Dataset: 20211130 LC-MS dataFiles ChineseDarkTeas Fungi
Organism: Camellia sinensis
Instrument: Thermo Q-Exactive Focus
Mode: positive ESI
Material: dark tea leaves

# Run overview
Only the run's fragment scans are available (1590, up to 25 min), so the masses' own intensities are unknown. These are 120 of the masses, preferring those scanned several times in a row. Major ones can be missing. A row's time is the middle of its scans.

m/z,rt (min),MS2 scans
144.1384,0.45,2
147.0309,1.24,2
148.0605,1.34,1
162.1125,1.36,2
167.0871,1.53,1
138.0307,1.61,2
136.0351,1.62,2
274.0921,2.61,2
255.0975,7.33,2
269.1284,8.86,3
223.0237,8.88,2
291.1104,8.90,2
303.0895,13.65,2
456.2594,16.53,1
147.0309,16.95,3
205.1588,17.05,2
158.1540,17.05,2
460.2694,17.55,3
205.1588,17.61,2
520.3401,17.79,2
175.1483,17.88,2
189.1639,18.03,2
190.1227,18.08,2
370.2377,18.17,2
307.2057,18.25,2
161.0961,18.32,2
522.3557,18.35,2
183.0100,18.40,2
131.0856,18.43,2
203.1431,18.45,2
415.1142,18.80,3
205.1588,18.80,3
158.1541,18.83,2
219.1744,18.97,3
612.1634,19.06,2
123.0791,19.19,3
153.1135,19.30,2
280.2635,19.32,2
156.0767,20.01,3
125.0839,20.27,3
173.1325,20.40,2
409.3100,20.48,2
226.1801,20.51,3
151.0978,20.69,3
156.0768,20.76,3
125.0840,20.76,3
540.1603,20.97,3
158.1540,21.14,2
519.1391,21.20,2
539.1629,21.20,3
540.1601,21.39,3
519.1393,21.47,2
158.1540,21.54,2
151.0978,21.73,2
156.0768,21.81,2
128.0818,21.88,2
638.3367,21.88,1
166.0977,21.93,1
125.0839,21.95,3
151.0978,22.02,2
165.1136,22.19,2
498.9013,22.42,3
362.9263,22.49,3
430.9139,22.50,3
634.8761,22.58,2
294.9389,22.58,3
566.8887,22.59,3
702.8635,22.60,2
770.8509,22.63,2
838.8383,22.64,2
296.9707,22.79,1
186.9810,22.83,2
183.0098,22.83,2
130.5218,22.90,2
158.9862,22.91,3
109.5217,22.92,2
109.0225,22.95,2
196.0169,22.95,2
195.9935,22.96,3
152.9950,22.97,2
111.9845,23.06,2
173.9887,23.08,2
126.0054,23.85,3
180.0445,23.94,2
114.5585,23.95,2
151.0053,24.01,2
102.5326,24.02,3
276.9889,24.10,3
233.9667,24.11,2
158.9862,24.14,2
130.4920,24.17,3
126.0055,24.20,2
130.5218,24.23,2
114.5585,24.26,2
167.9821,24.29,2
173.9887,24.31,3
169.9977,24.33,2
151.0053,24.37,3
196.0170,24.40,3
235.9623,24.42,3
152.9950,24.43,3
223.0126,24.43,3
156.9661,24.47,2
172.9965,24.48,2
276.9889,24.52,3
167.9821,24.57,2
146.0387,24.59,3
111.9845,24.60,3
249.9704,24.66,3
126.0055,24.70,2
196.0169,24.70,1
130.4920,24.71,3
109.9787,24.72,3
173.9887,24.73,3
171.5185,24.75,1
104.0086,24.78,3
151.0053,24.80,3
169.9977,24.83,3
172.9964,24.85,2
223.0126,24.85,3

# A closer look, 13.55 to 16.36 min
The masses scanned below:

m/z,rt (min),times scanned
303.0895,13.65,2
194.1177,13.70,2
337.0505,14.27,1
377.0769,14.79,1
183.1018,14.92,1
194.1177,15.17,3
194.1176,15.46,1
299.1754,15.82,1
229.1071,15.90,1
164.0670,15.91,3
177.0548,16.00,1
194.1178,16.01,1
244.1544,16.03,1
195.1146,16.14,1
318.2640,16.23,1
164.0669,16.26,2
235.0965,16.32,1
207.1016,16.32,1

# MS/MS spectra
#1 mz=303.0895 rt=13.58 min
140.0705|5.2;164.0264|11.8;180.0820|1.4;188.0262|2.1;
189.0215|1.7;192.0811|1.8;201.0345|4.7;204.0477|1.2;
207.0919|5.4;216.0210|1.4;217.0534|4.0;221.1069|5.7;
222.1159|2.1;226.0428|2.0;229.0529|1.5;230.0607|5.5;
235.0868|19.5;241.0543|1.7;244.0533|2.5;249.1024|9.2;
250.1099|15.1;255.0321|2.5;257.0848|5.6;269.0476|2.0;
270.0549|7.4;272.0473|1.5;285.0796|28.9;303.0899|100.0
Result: C16H16ClN2O2+; most likely C16H15ClN2O2 as [M+H]+. No structure assigned. This scan alone may not settle the call. Confidence 0.79.
Assigned peaks: 303.0899 C16H16ClN2O2+ (precursor); 285.0796 C16H14ClN2O+ loss of H2O; 272.0473 C15H11ClNO2+ loss of CH5N; 270.0549 C15H11ClN2O+•; 269.0476 C15H10ClN2O+; 257.0848 C15H14ClN2+ loss of CH2O2; 255.0321 C14H8ClN2O+; 250.1099 C16H14N2O+•; 249.1024 C16H13N2O+; 244.0533 C14H11ClNO+ loss of C2H5NO; 235.0868 C15H11N2O+; 230.0607 C13H11ClN2+•; 229.0529 C13H10ClN2+ loss of C3H6O2; 226.0428 C14H9ClN+ loss of C2H7NO2; 221.1069 C15H13N2+ loss of CH3ClO2; 217.0534 C12H10ClN2+ loss of C4H6O2; 216.0210 C12H7ClNO+ loss of C4H9NO; 207.0919 C14H11N2+ loss of C2H5ClO2; 201.0345 C12H8ClN+•; 192.0811 C14H10N+ loss of C2H6ClNO2; 189.0215 C10H6ClN2+ loss of C6H10O2; 188.0262 C11H7ClN+ loss of C5H9NO2; 180.0820 C13H10N+ loss of C3H6ClNO2; 164.0264 C9H7ClN+ loss of C7H9NO2; 140.0705 C7H10NO2+ loss of C9H6ClN

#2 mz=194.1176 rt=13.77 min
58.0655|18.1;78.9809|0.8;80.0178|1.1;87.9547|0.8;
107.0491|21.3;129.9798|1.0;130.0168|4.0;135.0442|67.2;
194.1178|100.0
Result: C11H16NO2+; most likely C11H16NO2 as [M]+. No structure assigned. Confidence 0.88.
Assigned peaks: 194.1178 C11H16NO2+ (precursor); 135.0442 C8H7O2+ loss of C3H9N; 107.0491 C7H7O+ loss of C4H9NO; 58.0655 C3H8N+ loss of C8H8O2
Candidates for C11H16NO2 [M]+, with the chance of each: (4-carboxyphenyl)methyl-trimethylazanium, C[N+](C)(C)Cc1ccc(C(=O)O)cc1, p=0.52; (3-carboxyphenyl)methyl-trimethylazanium, C[N+](C)(C)Cc1cccc(C(=O)O)c1, p=0.06; none of these, p=0.42

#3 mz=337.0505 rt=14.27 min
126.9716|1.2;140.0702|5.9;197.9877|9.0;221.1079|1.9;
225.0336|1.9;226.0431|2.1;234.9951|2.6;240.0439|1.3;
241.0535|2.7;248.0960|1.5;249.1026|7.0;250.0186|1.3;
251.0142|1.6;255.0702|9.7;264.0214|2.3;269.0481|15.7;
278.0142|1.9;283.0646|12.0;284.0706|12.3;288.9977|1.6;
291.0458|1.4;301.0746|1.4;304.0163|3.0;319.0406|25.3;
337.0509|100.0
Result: C16H15Cl2N2O2+; most likely C16H14Cl2N2O2 as [M+H]+. No structure assigned. Confidence 0.96.
Assigned peaks: 337.0509 C16H15Cl2N2O2+ (precursor); 319.0406 C16H13Cl2N2O+ loss of H2O; 304.0163 C15H10Cl2N2O+•; 301.0746 C16H14ClN2O2+ loss of HCl; 291.0458 C15H13Cl2N2+ loss of CH2O2; 284.0706 C16H13ClN2O+•; 283.0646 C16H12ClN2O+; 278.0142 C14H10Cl2NO+ loss of C2H5NO; 269.0481 C15H10ClN2O+; 251.0142 C12H9Cl2N2+ loss of C4H6O2; 250.0186 C13H10Cl2N+ loss of C3H5NO2; 249.1026 C16H13N2O+; 241.0535 C14H10ClN2+ loss of C2H5ClO2; 234.9951 C12H7Cl2N+•; 226.0431 C14H9ClN+ loss of C2H6ClNO2; 221.1079 C15H13N2+ loss of CH2Cl2O2; 197.9877 C9H6Cl2N+ loss of C7H9NO2; 140.0702 C7H10NO2+ loss of C9H5Cl2N; 126.9716 C3H5Cl2O+
Candidates for C16H14Cl2N2O2 [M+H]+, with the chance of each: 2,8-Dichlororugulovasine A, CNC1Cc2c(Cl)[nH]c3c(Cl)ccc(c23)C12C=C(C)C(=O)O2, p=0.26; none of these, p=0.74

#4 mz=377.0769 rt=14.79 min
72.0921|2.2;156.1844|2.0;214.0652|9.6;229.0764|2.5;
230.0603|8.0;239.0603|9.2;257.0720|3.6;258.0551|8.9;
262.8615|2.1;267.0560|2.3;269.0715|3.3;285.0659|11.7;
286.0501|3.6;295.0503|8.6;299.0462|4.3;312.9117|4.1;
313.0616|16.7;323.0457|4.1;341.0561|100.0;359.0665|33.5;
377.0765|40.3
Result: Best ion formula, uncertain: C20H13N2O6+. Confidence 0.61.
Assigned peaks: 377.0765 C20H13N2O6+ (precursor); 359.0665 C20H11N2O5+ loss of H2O
Candidates for C20H12N2O6 [M+H]+, with the chance of each: 1-anilino-4,5-dihydroxy-8-nitroanthracene-9,10-dione, O=C1c2c(O)ccc(Nc3ccccc3)c2C(=O)c2c([N+](=O)[O-])ccc(O)c21, p=0.11; 5-anilino-2,3-dihydroxy-1-nitroanthracene-9,10-dione, O=C1c2cc(O)c(O)c([N+](=O)[O-])c2C(=O)c2cccc(Nc3ccccc3)c21, p=0.04; 2-anilino-1,3-dihydroxy-4-nitroanthracene-9,10-dione, O=C1c2ccccc2C(=O)c2c1c(O)c(Nc1ccccc1)c(O)c2[N+](=O)[O-], p=0.04; none of these, p=0.81

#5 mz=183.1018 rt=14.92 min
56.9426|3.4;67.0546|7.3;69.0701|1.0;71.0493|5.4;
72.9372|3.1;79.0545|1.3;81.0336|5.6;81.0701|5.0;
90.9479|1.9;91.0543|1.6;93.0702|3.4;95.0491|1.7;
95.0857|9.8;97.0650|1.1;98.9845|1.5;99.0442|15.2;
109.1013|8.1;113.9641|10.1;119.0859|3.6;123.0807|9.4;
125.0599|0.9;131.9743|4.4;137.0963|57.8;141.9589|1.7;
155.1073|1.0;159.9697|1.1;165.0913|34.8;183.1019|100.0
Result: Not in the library, but it fragments like Phloroglucinol (Oc1cc(O)cc(O)c1) offset by +56.0626 = +C4H8. Ion C10H15O3+, neutral C10H14O3. The scaffold is a hypothesis.
Assigned peaks: 183.1019 C10H15O3+ (precursor); 165.0913 C10H13O2+ loss of H2O; 155.1073 C9H15O2+ loss of CO; 137.0963 C9H13O+ loss of CH2O2; 125.0599 C7H9O2+ loss of C3H6O; 123.0807 C8H11O+ loss of C2H4O2; 109.1013 C8H13+ loss of C2H2O3; 99.0442 C5H7O2+ loss of C5H8O; 81.0336 C5H5O+ loss of C5H10O2; 71.0493 C4H7O+ loss of C6H8O2

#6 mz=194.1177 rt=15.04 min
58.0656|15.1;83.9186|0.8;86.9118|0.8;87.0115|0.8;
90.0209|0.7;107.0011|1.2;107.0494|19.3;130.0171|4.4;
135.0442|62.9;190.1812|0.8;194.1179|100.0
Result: C11H16NO2+; most likely C11H16NO2 as [M]+. No structure assigned. Confidence 0.87.
Assigned peaks: 194.1179 C11H16NO2+ (precursor); 135.0442 C8H7O2+ loss of C3H9N; 107.0494 C7H7O+ loss of C4H9NO; 58.0656 C3H8N+ loss of C8H8O2
Candidates for C11H16NO2 [M]+, with the chance of each: (4-carboxyphenyl)methyl-trimethylazanium, C[N+](C)(C)Cc1ccc(C(=O)O)cc1, p=0.52; (3-carboxyphenyl)methyl-trimethylazanium, C[N+](C)(C)Cc1cccc(C(=O)O)c1, p=0.06; none of these, p=0.42

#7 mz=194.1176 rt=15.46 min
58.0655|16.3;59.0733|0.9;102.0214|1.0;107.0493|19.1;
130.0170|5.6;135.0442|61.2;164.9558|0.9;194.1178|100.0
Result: C11H16NO2+; most likely C11H16NO2 as [M]+. No structure assigned. Confidence 0.87.
Assigned peaks: 194.1178 C11H16NO2+ (precursor); 135.0442 C8H7O2+ loss of C3H9N; 107.0493 C7H7O+ loss of C4H9NO; 58.0655 C3H8N+ loss of C8H8O2
Candidates for C11H16NO2 [M]+, with the chance of each: (4-carboxyphenyl)methyl-trimethylazanium, C[N+](C)(C)Cc1ccc(C(=O)O)cc1, p=0.52; (3-carboxyphenyl)methyl-trimethylazanium, C[N+](C)(C)Cc1cccc(C(=O)O)c1, p=0.06; none of these, p=0.42

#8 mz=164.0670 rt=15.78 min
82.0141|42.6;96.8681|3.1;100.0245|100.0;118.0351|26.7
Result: Likely magnesium adduct ion: MgC6H10N3O+. This scan alone may not settle the call. Confidence 0.81.

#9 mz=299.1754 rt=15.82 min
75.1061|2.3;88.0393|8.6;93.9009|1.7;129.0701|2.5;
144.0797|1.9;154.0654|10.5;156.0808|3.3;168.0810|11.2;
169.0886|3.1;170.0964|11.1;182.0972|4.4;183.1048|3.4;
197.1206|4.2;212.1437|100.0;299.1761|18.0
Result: Ion formula C18H23N2O2+; adduct and structure open. Confidence 1.00.
Assigned peaks: 299.1761 C18H23N2O2+ (precursor); 212.1437 C15H18N+ loss of C3H5NO2; 182.0972 C13H12N+ loss of C5H11NO2; 170.0964 C12H12N+ loss of C6H11NO2; 168.0810 C12H10N+ loss of C6H13NO2; 154.0654 C11H8N+ loss of C7H15NO2; 88.0393 C3H6NO2+

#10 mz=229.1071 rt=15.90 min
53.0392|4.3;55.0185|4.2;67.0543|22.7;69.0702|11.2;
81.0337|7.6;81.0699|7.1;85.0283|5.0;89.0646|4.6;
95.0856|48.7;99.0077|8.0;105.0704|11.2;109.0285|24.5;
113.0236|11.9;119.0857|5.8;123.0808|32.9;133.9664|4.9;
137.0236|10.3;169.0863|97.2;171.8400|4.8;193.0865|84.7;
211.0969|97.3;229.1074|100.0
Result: C11H17O5+; most likely C11H16O5 as [M+H]+. No structure assigned. Confidence 0.94.
Assigned peaks: 229.1074 C11H17O5+ (precursor); 211.0969 C11H15O4+ loss of H2O; 193.0865 C11H13O3+ loss of 2 H2O; 169.0863 C9H13O3+ loss of C2H4O2; 123.0808 C8H11O+ loss of C3H6O4; 119.0857 C9H11+ loss of C2H6O5; 113.0236 C5H5O3+ loss of C6H12O2; 109.0285 C6H5O2+ loss of C5H12O3; 105.0704 C8H9+ loss of C3H8O5; 99.0077 C4H3O3+ loss of C7H14O2; 95.0856 C7H11+ loss of C4H6O5; 85.0283 C4H5O2+ loss of C7H12O3; 81.0699 C6H9+ loss of C5H8O5; 81.0337 C5H5O+ loss of C6H12O4; 69.0702 C5H9+ loss of C6H8O5; 67.0543 C5H7+ loss of C6H10O5; 55.0185 C3H3O+ loss of C8H14O4; 53.0392 C4H5+ loss of C7H12O5
Candidates for C11H16O5 [M+H]+, with the chance of each: CCCCCC1=C(O)C(CC(=O)O)OC1=O (in silico), p=0.11; none of these, p=0.89

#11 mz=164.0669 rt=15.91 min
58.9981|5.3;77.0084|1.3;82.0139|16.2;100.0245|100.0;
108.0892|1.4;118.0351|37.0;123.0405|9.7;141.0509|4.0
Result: Likely magnesium adduct ion: MgC6H10N3O+. Confidence 0.56.

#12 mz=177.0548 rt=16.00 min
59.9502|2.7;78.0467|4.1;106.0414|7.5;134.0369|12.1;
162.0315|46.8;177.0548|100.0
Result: Ion formula C10H9O3+; adduct and structure open. Confidence 0.99.
Assigned peaks: 177.0548 C10H9O3+ (precursor); 162.0315 C9H6O3+•; 134.0369 C8H6O2+•; 106.0414 C7H6O+•

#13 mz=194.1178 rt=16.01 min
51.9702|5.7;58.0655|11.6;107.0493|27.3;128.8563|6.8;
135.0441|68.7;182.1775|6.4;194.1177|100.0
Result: C11H16NO2+; most likely C11H16NO2 as [M]+. No structure assigned. Confidence 0.86.
Assigned peaks: 194.1177 C11H16NO2+ (precursor); 135.0441 C8H7O2+ loss of C3H9N; 107.0493 C7H7O+ loss of C4H9NO; 58.0655 C3H8N+ loss of C8H8O2
Candidates for C11H16NO2 [M]+, with the chance of each: (4-carboxyphenyl)methyl-trimethylazanium, C[N+](C)(C)Cc1ccc(C(=O)O)cc1, p=0.51; (3-carboxyphenyl)methyl-trimethylazanium, C[N+](C)(C)Cc1cccc(C(=O)O)c1, p=0.06; none of these, p=0.43

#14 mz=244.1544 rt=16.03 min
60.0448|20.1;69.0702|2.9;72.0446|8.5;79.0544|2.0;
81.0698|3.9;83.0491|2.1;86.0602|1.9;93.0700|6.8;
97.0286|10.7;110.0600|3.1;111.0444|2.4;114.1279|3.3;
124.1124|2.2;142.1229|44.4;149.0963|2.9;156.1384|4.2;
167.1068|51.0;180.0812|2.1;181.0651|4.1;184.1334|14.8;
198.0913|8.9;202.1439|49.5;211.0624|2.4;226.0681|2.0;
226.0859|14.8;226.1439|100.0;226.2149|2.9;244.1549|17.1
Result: Ion formula C12H22NO4+; adduct and structure open. Confidence 0.99.
Assigned peaks: 244.1549 C12H22NO4+ (precursor); 226.1439 C12H20NO3+ loss of H2O; 202.1439 C10H20NO3+ loss of C2H2O; 184.1334 C10H18NO2+ loss of C2H4O2; 167.1068 C10H15O2+ loss of C2H7NO2; 156.1384 C9H18NO+ loss of C3H4O3; 142.1229 C8H16NO+ loss of C4H6O3; 97.0286 C5H5O2+ loss of C7H17NO2; 93.0700 C7H9+ loss of C5H13NO4; 72.0446 C3H6NO+ loss of C9H16O3; 60.0448 C2H6NO+ loss of C10H16O3

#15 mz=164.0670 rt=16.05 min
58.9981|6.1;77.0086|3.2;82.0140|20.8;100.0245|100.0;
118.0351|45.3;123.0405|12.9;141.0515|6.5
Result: Likely magnesium adduct ion: MgC6H10N3O+. Confidence 0.56.

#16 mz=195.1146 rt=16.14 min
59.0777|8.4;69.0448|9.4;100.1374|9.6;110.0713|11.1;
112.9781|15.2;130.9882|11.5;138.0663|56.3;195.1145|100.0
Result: Low-mass fragments fit 69.0448 C3H5N2+.

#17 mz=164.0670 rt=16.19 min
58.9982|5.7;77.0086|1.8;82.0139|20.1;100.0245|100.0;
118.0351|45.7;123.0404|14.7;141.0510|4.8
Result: Likely magnesium adduct ion: MgC6H10N3O+. Confidence 0.56.

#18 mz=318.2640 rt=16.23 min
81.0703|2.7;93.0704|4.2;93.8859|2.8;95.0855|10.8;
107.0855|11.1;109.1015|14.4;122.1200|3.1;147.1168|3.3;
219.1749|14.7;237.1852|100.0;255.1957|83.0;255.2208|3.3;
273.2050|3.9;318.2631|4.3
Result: Ion formula C17H36NO4+; adduct and structure open. Confidence 0.99.
Assigned peaks: 318.2631 C17H36NO4+ (precursor); 255.1957 C15H27O3+; 237.1852 C15H25O2+; 219.1749 C15H23O+; 109.1015 C8H13+; 107.0855 C8H11+; 95.0855 C7H11+; 93.0704 C7H9+

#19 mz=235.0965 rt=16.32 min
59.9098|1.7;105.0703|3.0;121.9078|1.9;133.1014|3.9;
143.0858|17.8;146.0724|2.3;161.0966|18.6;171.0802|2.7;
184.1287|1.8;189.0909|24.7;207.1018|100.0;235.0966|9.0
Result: Ion formula C13H15O4+; adduct and structure open. Confidence 0.99.
Assigned peaks: 235.0966 C13H15O4+ (precursor); 207.1018 C12H15O3+ loss of CO; 189.0909 C12H13O2+ loss of CH2O2; 161.0966 C11H13O+ loss of C2H2O3; 143.0858 C11H11+ loss of C2H4O4

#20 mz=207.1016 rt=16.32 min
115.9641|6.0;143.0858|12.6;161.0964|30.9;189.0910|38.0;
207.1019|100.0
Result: C12H15O3+; most likely C12H14O3 as [M+H]+. No structure assigned. Confidence 0.80.
Assigned peaks: 207.1019 C12H15O3+ (precursor); 189.0910 C12H13O2+ loss of H2O; 161.0964 C11H13O+ loss of CH2O2; 143.0858 C11H11+ loss of CH2O2 + H2O
Candidates for C12H14O3 [M+H]+, with the chance of each: CCCCC1OC(=O)c2c(O)cccc21, p=0.13; 4-(2,5-dimethylphenyl)-4-oxobutanoic acid, Cc1ccc(C)c(C(=O)CCC(=O)O)c1, p=0.05; none of these, p=0.82

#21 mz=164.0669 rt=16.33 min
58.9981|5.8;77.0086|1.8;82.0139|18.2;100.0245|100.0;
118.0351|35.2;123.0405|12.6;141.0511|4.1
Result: Likely magnesium adduct ion: MgC6H10N3O+. Confidence 0.56.

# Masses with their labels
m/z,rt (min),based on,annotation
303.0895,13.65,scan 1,probably C16H15ClN2O2 [M+H]+
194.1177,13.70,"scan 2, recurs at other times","probably C11H16NO2 [M]+ (perhaps background, or a peak's tail)"
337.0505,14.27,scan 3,probably C16H14Cl2N2O2 [M+H]+
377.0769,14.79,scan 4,tentatively C20H13N2O6+
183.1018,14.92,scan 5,C10H15O3+
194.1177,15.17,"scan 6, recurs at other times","probably C11H16NO2 [M]+ (perhaps background, or a peak's tail)"
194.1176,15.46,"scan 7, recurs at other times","probably C11H16NO2 [M]+ (perhaps background, or a peak's tail)"
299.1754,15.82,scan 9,C18H23N2O2+
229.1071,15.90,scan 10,probably C11H16O5 [M+H]+
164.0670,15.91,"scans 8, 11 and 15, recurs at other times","probably a magnesium adduct ion (perhaps background, or a peak's tail)"
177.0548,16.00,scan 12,C10H9O3+
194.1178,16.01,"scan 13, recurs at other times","probably C11H16NO2 [M]+ (perhaps background, or a peak's tail)"
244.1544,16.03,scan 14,C12H22NO4+
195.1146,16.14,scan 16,unlabelled
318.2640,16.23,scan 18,C17H36NO4+
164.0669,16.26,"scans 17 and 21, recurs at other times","probably a magnesium adduct ion (perhaps background, or a peak's tail)"
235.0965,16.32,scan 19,C13H15O4+
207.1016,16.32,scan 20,probably C12H14O3 [M+H]+